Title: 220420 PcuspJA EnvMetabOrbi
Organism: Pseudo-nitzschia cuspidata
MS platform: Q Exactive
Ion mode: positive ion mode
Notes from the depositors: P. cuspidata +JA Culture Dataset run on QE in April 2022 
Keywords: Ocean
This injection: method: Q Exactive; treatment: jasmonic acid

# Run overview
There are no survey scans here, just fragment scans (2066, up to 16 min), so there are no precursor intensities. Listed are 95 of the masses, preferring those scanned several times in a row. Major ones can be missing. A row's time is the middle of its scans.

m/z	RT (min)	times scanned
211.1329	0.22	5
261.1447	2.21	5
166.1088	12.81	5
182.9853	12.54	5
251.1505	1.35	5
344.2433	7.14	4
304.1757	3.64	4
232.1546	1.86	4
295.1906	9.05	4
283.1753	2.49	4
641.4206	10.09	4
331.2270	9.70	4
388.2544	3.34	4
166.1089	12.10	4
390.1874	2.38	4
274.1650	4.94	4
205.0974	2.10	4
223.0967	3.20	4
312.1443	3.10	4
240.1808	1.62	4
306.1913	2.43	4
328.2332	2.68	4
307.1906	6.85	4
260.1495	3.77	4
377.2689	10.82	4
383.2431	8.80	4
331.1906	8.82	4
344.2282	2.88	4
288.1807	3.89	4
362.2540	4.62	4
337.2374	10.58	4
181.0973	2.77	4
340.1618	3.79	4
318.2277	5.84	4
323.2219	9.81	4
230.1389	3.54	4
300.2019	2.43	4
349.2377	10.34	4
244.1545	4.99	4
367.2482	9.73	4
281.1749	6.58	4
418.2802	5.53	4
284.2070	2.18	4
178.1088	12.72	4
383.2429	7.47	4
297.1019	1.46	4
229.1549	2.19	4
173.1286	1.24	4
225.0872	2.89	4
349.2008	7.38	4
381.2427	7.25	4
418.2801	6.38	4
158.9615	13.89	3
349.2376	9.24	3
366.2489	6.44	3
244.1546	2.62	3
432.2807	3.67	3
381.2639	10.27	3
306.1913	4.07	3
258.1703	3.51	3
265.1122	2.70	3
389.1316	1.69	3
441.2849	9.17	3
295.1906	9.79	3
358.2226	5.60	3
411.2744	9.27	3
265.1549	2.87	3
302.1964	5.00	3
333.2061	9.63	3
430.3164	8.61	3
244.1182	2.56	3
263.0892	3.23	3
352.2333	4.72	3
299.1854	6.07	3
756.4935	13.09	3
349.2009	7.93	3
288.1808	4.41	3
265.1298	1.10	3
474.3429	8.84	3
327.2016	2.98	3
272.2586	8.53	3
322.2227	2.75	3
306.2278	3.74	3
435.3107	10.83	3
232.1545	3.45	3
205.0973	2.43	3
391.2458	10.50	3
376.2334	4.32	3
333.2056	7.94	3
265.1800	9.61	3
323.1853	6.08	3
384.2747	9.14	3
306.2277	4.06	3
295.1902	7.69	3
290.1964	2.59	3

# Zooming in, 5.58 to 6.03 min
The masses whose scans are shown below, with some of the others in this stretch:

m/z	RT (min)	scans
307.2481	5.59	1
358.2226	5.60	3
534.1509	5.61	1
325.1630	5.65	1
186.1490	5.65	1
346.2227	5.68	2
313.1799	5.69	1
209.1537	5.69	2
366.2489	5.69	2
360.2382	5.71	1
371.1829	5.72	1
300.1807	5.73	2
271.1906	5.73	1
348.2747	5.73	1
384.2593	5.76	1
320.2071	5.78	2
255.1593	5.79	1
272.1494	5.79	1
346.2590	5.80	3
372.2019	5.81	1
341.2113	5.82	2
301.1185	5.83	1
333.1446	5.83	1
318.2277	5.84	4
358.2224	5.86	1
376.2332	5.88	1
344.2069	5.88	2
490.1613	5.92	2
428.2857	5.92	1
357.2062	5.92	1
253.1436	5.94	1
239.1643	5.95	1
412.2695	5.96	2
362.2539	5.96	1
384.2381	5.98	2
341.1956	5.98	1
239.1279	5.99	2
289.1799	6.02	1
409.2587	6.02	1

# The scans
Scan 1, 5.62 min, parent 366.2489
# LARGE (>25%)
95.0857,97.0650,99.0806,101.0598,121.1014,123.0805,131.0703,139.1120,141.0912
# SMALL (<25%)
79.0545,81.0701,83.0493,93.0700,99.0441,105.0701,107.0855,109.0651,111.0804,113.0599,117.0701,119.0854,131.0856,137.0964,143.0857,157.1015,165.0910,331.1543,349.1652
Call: Ion C17H36NO7+, likely [M+NH4]+ of C17H32O7; structure open. (p = 0.94).
Peak formulas, by exact mass: 165.0910 C10H13O2+; 157.1015 C12H13+; 143.0857 C11H11+; 141.0912 C8H13O2+; 139.1120 C9H15O+; 131.0856 C10H11+; 131.0703 C6H11O3+; 119.0854 C9H11+; 117.0701 C9H9+; 113.0599 C6H9O2+; 111.0804 C7H11O+; 109.0651 C7H9O+; 107.0855 C8H11+; 105.0701 C8H9+; 101.0598 C5H9O2+; 99.0806 C6H11O+; 99.0441 C5H7O2+; 97.0650 C6H9O+; 95.0857 C7H11+; 93.0700 C7H9+; 83.0493 C5H7O+; 81.0701 C6H9+; 79.0545 C6H7+

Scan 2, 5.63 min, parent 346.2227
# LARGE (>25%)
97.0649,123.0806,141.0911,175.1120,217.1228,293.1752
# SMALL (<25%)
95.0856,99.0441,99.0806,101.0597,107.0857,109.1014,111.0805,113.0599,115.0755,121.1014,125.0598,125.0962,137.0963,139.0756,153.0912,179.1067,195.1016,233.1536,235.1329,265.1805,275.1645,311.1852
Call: Ion formula C17H32NO6+; adduct and structure open. (p = 0.97).
Peak formulas, by exact mass: 311.1852 C17H27O5+ loss of H2O + NH3; 293.1752 C17H25O4+ loss of 2 H2O + NH3; 275.1645 C17H23O3+; 265.1805 C16H25O3+; 235.1329 C14H19O3+; 233.1536 C15H21O2+; 217.1228 C14H17O2+; 179.1067 C11H15O2+; 175.1120 C12H15O+; 153.0912 C9H13O2+; 141.0911 C8H13O2+; 139.0756 C8H11O2+; 125.0962 C8H13O+; 125.0598 C7H9O2+; 115.0755 C6H11O2+; 113.0599 C6H9O2+; 111.0805 C7H11O+; 109.1014 C8H13+; 107.0857 C8H11+; 101.0597 C5H9O2+; 99.0806 C6H11O+; 99.0441 C5H7O2+; 97.0649 C6H9O+; 95.0856 C7H11+

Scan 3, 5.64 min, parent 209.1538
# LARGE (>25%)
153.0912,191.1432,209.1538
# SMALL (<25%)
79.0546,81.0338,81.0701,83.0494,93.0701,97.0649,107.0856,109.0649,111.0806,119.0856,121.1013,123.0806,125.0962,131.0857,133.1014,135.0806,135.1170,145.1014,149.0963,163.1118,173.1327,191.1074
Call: Ion formula C13H21O2+; adduct and structure open. (p = 1.00).
Peak formulas, by exact mass: 209.1538 C13H21O2+ (precursor); 191.1432 C13H19O+ loss of H2O; 173.1327 C13H17+ loss of 2 H2O; 163.1118 C11H15O+ loss of C2H6O; 153.0912 C9H13O2+ loss of C4H8; 149.0963 C10H13O+ loss of C3H8O; 145.1014 C11H13+; 135.1170 C10H15+ loss of C3H6O2; 135.0806 C9H11O+ loss of C4H10O; 131.0857 C10H11+; 125.0962 C8H13O+ loss of C5H8O; 119.0856 C9H11+ loss of C4H10O2; 111.0806 C7H11O+ loss of C6H10O; 109.0649 C7H9O+; 107.0856 C8H11+; 97.0649 C6H9O+; 93.0701 C7H9+; 83.0494 C5H7O+; 81.0701 C6H9+; 81.0338 C5H5O+; 79.0546 C6H7+
Ranked candidates for C13H20O2 [M+H]+: CC(=O)C=CC12OC1(C)CCCC2(C)C: 7%; hydroxy-beta-ionone, CC(=O)C=CC1=C(C)CC(O)CC1(C)C: 3%; none of these: 90%

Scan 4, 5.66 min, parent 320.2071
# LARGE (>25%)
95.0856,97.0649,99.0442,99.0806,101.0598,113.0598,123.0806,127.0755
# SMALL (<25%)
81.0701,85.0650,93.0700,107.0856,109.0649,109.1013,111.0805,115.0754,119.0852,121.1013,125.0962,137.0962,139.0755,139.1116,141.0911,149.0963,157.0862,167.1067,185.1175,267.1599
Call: Ion formula C15H30NO6+; adduct and structure open. (p = 0.99).
Peak formulas, by exact mass: 267.1599 C15H23O4+ loss of 2 H2O + NH3; 185.1175 C10H17O3+; 167.1067 C10H15O2+; 157.0862 C8H13O3+; 149.0963 C10H13O+; 141.0911 C8H13O2+; 139.1116 C9H15O+; 139.0755 C8H11O2+; 127.0755 C7H11O2+; 125.0962 C8H13O+; 119.0852 C9H11+; 115.0754 C6H11O2+; 113.0598 C6H9O2+; 111.0805 C7H11O+; 109.1013 C8H13+; 109.0649 C7H9O+; 107.0856 C8H11+; 101.0598 C5H9O2+; 99.0806 C6H11O+; 99.0442 C5H7O2+; 97.0649 C6H9O+; 95.0856 C7H11+; 93.0700 C7H9+; 85.0650 C5H9O+; 81.0701 C6H9+

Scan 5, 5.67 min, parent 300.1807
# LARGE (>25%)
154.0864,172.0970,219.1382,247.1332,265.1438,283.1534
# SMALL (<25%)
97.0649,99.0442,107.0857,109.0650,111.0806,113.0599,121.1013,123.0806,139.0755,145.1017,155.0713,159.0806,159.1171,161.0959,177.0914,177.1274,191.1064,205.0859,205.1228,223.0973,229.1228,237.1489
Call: Ion formula C15H26NO5+; adduct and structure open. (p = 1.00).
Peak formulas, by exact mass: 283.1534 C15H23O5+ loss of NH3; 265.1438 C15H21O4+ loss of H2O + NH3; 247.1332 C15H19O3+ loss of 2 H2O + NH3; 237.1489 C14H21O3+ loss of CH5NO2; 229.1228 C15H17O2+; 223.0973 C12H15O4+; 219.1382 C14H19O2+; 205.1228 C13H17O2+; 205.0859 C12H13O3+; 191.1064 C12H15O2+; 177.1274 C12H17O+; 172.0970 C8H14NO3+; 161.0959 C11H13O+; 159.0806 C11H11O+; 155.0713 C8H11O3+; 154.0864 C8H12NO2+; 145.1017 C11H13+; 139.0755 C8H11O2+; 113.0599 C6H9O2+; 111.0806 C7H11O+; 109.0650 C7H9O+; 107.0857 C8H11+; 99.0442 C5H7O2+; 97.0649 C6H9O+

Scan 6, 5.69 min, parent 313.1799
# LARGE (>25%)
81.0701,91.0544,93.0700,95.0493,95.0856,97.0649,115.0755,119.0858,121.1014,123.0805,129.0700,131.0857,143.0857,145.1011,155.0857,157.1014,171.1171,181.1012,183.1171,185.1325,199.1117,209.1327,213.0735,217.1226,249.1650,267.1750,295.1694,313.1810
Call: Ion formula C20H25O3+; adduct and structure open. (p = 1.00).
Peak formulas, by exact mass: 313.1810 C20H25O3+ (precursor); 295.1694 C20H23O2+ loss of H2O; 267.1750 C19H23O+ loss of CH2O2; 249.1650 C19H21+ loss of CH2O2 + H2O; 217.1226 C14H17O2+ loss of C6H8O; 209.1327 C16H17+; 199.1117 C14H15O+; 185.1325 C14H17+; 183.1171 C14H15+; 181.1012 C14H13+; 171.1171 C13H15+; 157.1014 C12H13+; 155.0857 C12H11+; 145.1011 C11H13+; 143.0857 C11H11+; 131.0857 C10H11+; 129.0700 C10H9+; 119.0858 C9H11+; 115.0755 C6H11O2+; 97.0649 C6H9O+; 95.0856 C7H11+; 95.0493 C6H7O+; 93.0700 C7H9+; 91.0544 C7H7+; 81.0701 C6H9+

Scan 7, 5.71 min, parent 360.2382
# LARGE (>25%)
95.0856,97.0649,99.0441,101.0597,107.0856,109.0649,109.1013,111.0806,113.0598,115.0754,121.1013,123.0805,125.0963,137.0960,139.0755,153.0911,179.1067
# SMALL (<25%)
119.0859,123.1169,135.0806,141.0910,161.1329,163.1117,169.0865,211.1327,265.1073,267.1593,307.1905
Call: Ion C18H34NO6+, likely [M+NH4]+ of C18H30O6; structure open. (p = 0.97).
Peak formulas, by exact mass: 307.1905 C18H27O4+ loss of 2 H2O + NH3; 267.1593 C15H23O4+; 211.1327 C12H19O3+; 179.1067 C11H15O2+; 169.0865 C9H13O3+; 163.1117 C11H15O+; 161.1329 C12H17+; 153.0911 C9H13O2+; 141.0910 C8H13O2+; 139.0755 C8H11O2+; 135.0806 C9H11O+; 125.0963 C8H13O+; 123.1169 C9H15+; 119.0859 C9H11+; 115.0754 C6H11O2+; 113.0598 C6H9O2+; 111.0806 C7H11O+; 109.1013 C8H13+; 109.0649 C7H9O+; 107.0856 C8H11+; 101.0597 C5H9O2+; 99.0441 C5H7O2+; 97.0649 C6H9O+; 95.0856 C7H11+

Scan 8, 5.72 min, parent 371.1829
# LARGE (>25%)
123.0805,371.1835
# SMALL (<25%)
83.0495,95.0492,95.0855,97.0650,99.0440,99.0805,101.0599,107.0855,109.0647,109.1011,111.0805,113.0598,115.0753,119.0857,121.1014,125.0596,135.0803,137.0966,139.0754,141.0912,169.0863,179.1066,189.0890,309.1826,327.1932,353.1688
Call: Ion C20H28NaO5+, likely [M+Na]+ of C20H28O5; structure open. (p = 0.83).
Peak formulas, by exact mass: 371.1835 C20H28NaO5+ (precursor); 327.1932 C19H28NaO3+ loss of CO2; 309.1826 C19H26NaO2+ loss of CH2O3; 189.0890 C10H14NaO2+; 179.1066 C11H15O2+; 169.0863 C9H13O3+; 141.0912 C8H13O2+; 139.0754 C8H11O2+; 135.0803 C9H11O+; 125.0596 C7H9O2+; 119.0857 C9H11+; 115.0753 C6H11O2+; 113.0598 C6H9O2+; 111.0805 C7H11O+; 109.1011 C8H13+; 109.0647 C7H9O+; 107.0855 C8H11+; 101.0599 C5H9O2+; 99.0805 C6H11O+; 99.0440 C5H7O2+; 97.0650 C6H9O+; 95.0855 C7H11+; 95.0492 C6H7O+; 83.0495 C5H7O+

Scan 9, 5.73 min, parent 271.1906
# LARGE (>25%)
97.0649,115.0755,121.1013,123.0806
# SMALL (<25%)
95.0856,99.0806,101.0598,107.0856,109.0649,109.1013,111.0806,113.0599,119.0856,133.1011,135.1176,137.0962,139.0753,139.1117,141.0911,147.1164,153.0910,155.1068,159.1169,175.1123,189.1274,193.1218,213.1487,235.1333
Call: Ion C15H27O4+, likely [M+H]+ of C15H26O4; structure open. (p = 0.85).
Peak formulas, by exact mass: 213.1487 C12H21O3+ loss of C3H6O; 193.1218 C12H17O2+; 189.1274 C13H17O+; 175.1123 C12H15O+; 155.1068 C9H15O2+; 153.0910 C9H13O2+; 147.1164 C11H15+; 141.0911 C8H13O2+; 139.1117 C9H15O+; 139.0753 C8H11O2+; 135.1176 C10H15+; 119.0856 C9H11+; 115.0755 C6H11O2+; 113.0599 C6H9O2+; 111.0806 C7H11O+; 109.1013 C8H13+; 109.0649 C7H9O+; 107.0856 C8H11+; 101.0598 C5H9O2+; 99.0806 C6H11O+; 97.0649 C6H9O+; 95.0856 C7H11+

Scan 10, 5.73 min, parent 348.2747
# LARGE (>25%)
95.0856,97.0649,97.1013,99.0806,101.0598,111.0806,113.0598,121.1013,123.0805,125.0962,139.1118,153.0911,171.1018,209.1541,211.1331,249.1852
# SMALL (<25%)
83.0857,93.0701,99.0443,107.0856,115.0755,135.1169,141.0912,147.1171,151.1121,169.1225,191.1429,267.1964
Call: Ion C18H38NO5+, likely [M+NH4]+ of C18H34O5; structure open. (p = 0.79).
Peak formulas, by exact mass: 267.1964 C16H27O3+; 249.1852 C16H25O2+; 191.1429 C13H19O+; 171.1018 C9H15O3+; 169.1225 C10H17O2+; 153.0911 C9H13O2+; 151.1121 C10H15O+; 147.1171 C11H15+; 141.0912 C8H13O2+; 139.1118 C9H15O+; 135.1169 C10H15+; 125.0962 C8H13O+; 115.0755 C6H11O2+; 113.0598 C6H9O2+; 111.0806 C7H11O+; 107.0856 C8H11+; 101.0598 C5H9O2+; 99.0806 C6H11O+; 99.0443 C5H7O2+; 97.1013 C7H13+; 97.0649 C6H9O+; 95.0856 C7H11+; 93.0701 C7H9+; 83.0857 C6H11+

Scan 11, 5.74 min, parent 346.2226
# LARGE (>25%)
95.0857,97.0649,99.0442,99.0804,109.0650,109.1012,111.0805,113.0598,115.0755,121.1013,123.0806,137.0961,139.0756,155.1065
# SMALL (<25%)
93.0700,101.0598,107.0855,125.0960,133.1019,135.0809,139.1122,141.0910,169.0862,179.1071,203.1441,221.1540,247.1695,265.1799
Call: Best ion formula, uncertain: C17H32NO6+. (p = 0.87).
Peak formulas, by exact mass: 265.1799 C16H25O3+; 247.1695 C16H23O2+; 221.1540 C14H21O2+; 203.1441 C14H19O+; 179.1071 C11H15O2+; 169.0862 C9H13O3+; 155.1065 C9H15O2+; 141.0910 C8H13O2+; 139.1122 C9H15O+; 139.0756 C8H11O2+; 135.0809 C9H11O+; 125.0960 C8H13O+; 115.0755 C6H11O2+; 113.0598 C6H9O2+; 111.0805 C7H11O+; 109.1012 C8H13+; 109.0650 C7H9O+; 107.0855 C8H11+; 101.0598 C5H9O2+; 99.0804 C6H11O+; 99.0442 C5H7O2+; 97.0649 C6H9O+; 95.0857 C7H11+; 93.0700 C7H9+

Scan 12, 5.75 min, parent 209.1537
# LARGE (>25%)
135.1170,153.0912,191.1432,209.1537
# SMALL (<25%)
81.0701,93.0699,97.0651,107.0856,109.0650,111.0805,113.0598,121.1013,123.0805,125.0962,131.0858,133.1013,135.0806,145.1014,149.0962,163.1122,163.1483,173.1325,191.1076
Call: Ion formula C13H21O2+; adduct and structure open. (p = 1.00).
Peak formulas, by exact mass: 209.1537 C13H21O2+ (precursor); 191.1432 C13H19O+ loss of H2O; 173.1325 C13H17+ loss of 2 H2O; 163.1483 C12H19+ loss of CH2O2; 163.1122 C11H15O+ loss of C2H6O; 153.0912 C9H13O2+ loss of C4H8; 149.0962 C10H13O+ loss of C3H8O; 145.1014 C11H13+; 135.1170 C10H15+ loss of C3H6O2; 135.0806 C9H11O+ loss of C4H10O; 131.0858 C10H11+; 125.0962 C8H13O+ loss of C5H8O; 113.0598 C6H9O2+ loss of C7H12; 111.0805 C7H11O+ loss of C6H10O; 109.0650 C7H9O+; 107.0856 C8H11+; 97.0651 C6H9O+; 93.0699 C7H9+; 81.0701 C6H9+

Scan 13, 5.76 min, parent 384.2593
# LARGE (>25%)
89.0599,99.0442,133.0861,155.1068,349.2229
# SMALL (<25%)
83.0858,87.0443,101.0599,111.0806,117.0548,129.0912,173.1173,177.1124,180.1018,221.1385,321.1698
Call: Ion C17H38NO8+, likely [M+NH4]+ of C17H34O8; structure open. (p = 0.98).
Peak formulas, by exact mass: 349.2229 C17H33O7+ loss of H2O + NH3; 221.1385 C10H21O5+; 180.1018 C10H14NO2+; 177.1124 C8H17O4+; 173.1173 C9H17O3+; 155.1068 C9H15O2+; 129.0912 C7H13O2+; 117.0548 C5H9O3+; 111.0806 C7H11O+; 101.0599 C5H9O2+; 99.0442 C5H7O2+; 89.0599 C4H9O2+; 87.0443 C4H7O2+; 83.0858 C6H11+

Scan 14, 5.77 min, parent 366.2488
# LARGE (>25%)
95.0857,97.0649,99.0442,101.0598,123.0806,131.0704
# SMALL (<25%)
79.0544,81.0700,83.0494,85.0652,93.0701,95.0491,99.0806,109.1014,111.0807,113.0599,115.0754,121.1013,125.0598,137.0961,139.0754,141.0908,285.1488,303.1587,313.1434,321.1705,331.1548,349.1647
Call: Ion C17H36NO7+, likely [M+NH4]+ of C17H32O7; structure open. (p = 0.95).
Peak formulas, by exact mass: 141.0908 C8H13O2+; 139.0754 C8H11O2+; 131.0704 C6H11O3+; 125.0598 C7H9O2+; 115.0754 C6H11O2+; 113.0599 C6H9O2+; 111.0807 C7H11O+; 109.1014 C8H13+; 101.0598 C5H9O2+; 99.0806 C6H11O+; 99.0442 C5H7O2+; 97.0649 C6H9O+; 95.0857 C7H11+; 95.0491 C6H7O+; 93.0701 C7H9+; 85.0652 C5H9O+; 83.0494 C5H7O+; 81.0700 C6H9+; 79.0544 C6H7+

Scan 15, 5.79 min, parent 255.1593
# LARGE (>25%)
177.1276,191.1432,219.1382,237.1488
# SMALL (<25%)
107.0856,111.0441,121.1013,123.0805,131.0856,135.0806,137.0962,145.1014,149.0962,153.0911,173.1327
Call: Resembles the [M+H]+ spectrum of Loliolide (CC1(C)CC(O)CC2(C)OC(=O)C=C12, m/z 197.1172); the precursor differs by +C3H6O. Likely C14H22O4, observed as [M+H]+. The scaffold is a hypothesis.
Peak formulas, by exact mass: 237.1488 C14H21O3+ loss of H2O; 219.1382 C14H19O2+ loss of 2 H2O; 191.1432 C13H19O+ loss of CH2O2 + H2O; 177.1276 C12H17O+ loss of C2H6O3; 153.0911 C9H13O2+; 149.0962 C10H13O+; 135.0806 C9H11O+; 131.0856 C10H11+; 107.0856 C8H11+

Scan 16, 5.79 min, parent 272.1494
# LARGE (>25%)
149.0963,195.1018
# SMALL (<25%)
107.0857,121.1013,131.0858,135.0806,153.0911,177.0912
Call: Ion formula C13H22NO5+; adduct and structure open. (p = 1.00).
Peak formulas, by exact mass: 195.1018 C11H15O3+ loss of C2H7NO2; 177.0912 C11H13O2+; 153.0911 C9H13O2+; 149.0963 C10H13O+; 135.0806 C9H11O+; 131.0858 C10H11+; 107.0857 C8H11+

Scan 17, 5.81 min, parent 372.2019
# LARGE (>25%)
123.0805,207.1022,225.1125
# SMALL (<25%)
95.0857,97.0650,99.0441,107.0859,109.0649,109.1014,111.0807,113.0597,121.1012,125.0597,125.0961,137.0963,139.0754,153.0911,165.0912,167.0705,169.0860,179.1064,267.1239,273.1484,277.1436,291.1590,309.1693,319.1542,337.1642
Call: Ion C18H30NO7+, likely [M+NH4]+ of C18H26O7; structure open. (p = 0.97).
Peak formulas, by exact mass: 337.1642 C18H25O6+ loss of H2O + NH3; 319.1542 C18H23O5+ loss of 2 H2O + NH3; 309.1693 C17H25O5+ loss of CH5NO2; 291.1590 C17H23O4+; 277.1436 C16H21O4+; 273.1484 C17H21O3+; 267.1239 C14H19O5+; 225.1125 C12H17O4+; 207.1022 C12H15O3+; 179.1064 C11H15O2+; 169.0860 C9H13O3+; 167.0705 C9H11O3+; 165.0912 C10H13O2+; 153.0911 C9H13O2+; 139.0754 C8H11O2+; 125.0961 C8H13O+; 125.0597 C7H9O2+; 113.0597 C6H9O2+; 111.0807 C7H11O+; 109.1014 C8H13+; 109.0649 C7H9O+; 107.0859 C8H11+; 99.0441 C5H7O2+; 97.0650 C6H9O+; 95.0857 C7H11+

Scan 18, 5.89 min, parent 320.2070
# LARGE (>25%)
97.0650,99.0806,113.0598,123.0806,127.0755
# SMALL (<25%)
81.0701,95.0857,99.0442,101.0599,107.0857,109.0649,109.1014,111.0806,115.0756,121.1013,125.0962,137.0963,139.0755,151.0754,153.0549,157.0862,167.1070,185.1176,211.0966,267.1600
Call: Ion formula C15H30NO6+; adduct and structure open. (p = 0.99).
Peak formulas, by exact mass: 267.1600 C15H23O4+ loss of 2 H2O + NH3; 185.1176 C10H17O3+; 167.1070 C10H15O2+; 157.0862 C8H13O3+; 153.0549 C8H9O3+; 151.0754 C9H11O2+; 139.0755 C8H11O2+; 127.0755 C7H11O2+; 125.0962 C8H13O+; 115.0756 C6H11O2+; 113.0598 C6H9O2+; 111.0806 C7H11O+; 109.1014 C8H13+; 109.0649 C7H9O+; 107.0857 C8H11+; 101.0599 C5H9O2+; 99.0806 C6H11O+; 99.0442 C5H7O2+; 97.0650 C6H9O+; 95.0857 C7H11+; 81.0701 C6H9+

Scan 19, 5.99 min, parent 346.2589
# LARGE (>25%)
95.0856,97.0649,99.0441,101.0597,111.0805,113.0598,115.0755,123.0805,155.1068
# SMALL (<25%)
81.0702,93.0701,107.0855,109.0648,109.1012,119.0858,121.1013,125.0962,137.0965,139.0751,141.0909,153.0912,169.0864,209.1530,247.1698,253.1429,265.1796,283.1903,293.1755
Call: Best ion formula, uncertain: C18H36NO5+. (p = 0.79).
Peak formulas, by exact mass: 283.1903 C16H27O4+; 265.1796 C16H25O3+; 247.1698 C16H23O2+; 169.0864 C9H13O3+; 155.1068 C9H15O2+; 153.0912 C9H13O2+; 141.0909 C8H13O2+; 139.0751 C8H11O2+; 125.0962 C8H13O+; 119.0858 C9H11+; 115.0755 C6H11O2+; 113.0598 C6H9O2+; 111.0805 C7H11O+; 109.1012 C8H13+; 109.0648 C7H9O+; 107.0855 C8H11+; 101.0597 C5H9O2+; 99.0441 C5H7O2+; 97.0649 C6H9O+; 95.0856 C7H11+; 93.0701 C7H9+; 81.0702 C6H9+

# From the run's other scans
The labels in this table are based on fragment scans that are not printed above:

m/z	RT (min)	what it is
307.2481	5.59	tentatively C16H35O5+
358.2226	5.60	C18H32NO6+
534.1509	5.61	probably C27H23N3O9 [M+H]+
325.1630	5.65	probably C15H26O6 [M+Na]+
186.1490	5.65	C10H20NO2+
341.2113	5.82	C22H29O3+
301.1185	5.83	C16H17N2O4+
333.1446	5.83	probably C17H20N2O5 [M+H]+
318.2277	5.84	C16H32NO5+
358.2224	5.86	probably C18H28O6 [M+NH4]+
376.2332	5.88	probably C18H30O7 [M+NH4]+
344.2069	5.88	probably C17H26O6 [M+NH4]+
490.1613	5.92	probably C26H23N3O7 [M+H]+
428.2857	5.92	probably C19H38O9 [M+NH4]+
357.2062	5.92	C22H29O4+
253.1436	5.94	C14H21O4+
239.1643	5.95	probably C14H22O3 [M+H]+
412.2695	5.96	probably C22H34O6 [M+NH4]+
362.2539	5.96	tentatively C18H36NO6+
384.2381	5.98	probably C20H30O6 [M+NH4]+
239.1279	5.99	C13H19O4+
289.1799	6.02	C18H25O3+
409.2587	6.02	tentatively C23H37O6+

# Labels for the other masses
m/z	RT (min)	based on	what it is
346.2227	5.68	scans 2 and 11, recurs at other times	C17H32NO6+ (perhaps background, or a peak's tail)
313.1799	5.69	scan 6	C20H25O3+
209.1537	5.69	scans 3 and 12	C13H21O2+
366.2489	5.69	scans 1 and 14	probably C17H32O7 [M+NH4]+
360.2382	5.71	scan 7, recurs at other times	probably C18H30O6 [M+NH4]+ (perhaps background, or a peak's tail)
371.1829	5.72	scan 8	probably C20H28O5 [M+Na]+
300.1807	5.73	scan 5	C15H26NO5+
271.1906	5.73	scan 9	probably C15H26O4 [M+H]+
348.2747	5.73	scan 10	probably C18H34O5 [M+NH4]+
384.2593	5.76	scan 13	probably C17H34O8 [M+NH4]+
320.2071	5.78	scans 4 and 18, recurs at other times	C15H30NO6+ (perhaps background, or a peak's tail)
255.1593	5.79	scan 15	probably C14H22O4 [M+H]+
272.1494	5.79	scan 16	C13H22NO5+
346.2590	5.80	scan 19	tentatively C18H36NO5+
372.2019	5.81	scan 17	probably C18H26O7 [M+NH4]+
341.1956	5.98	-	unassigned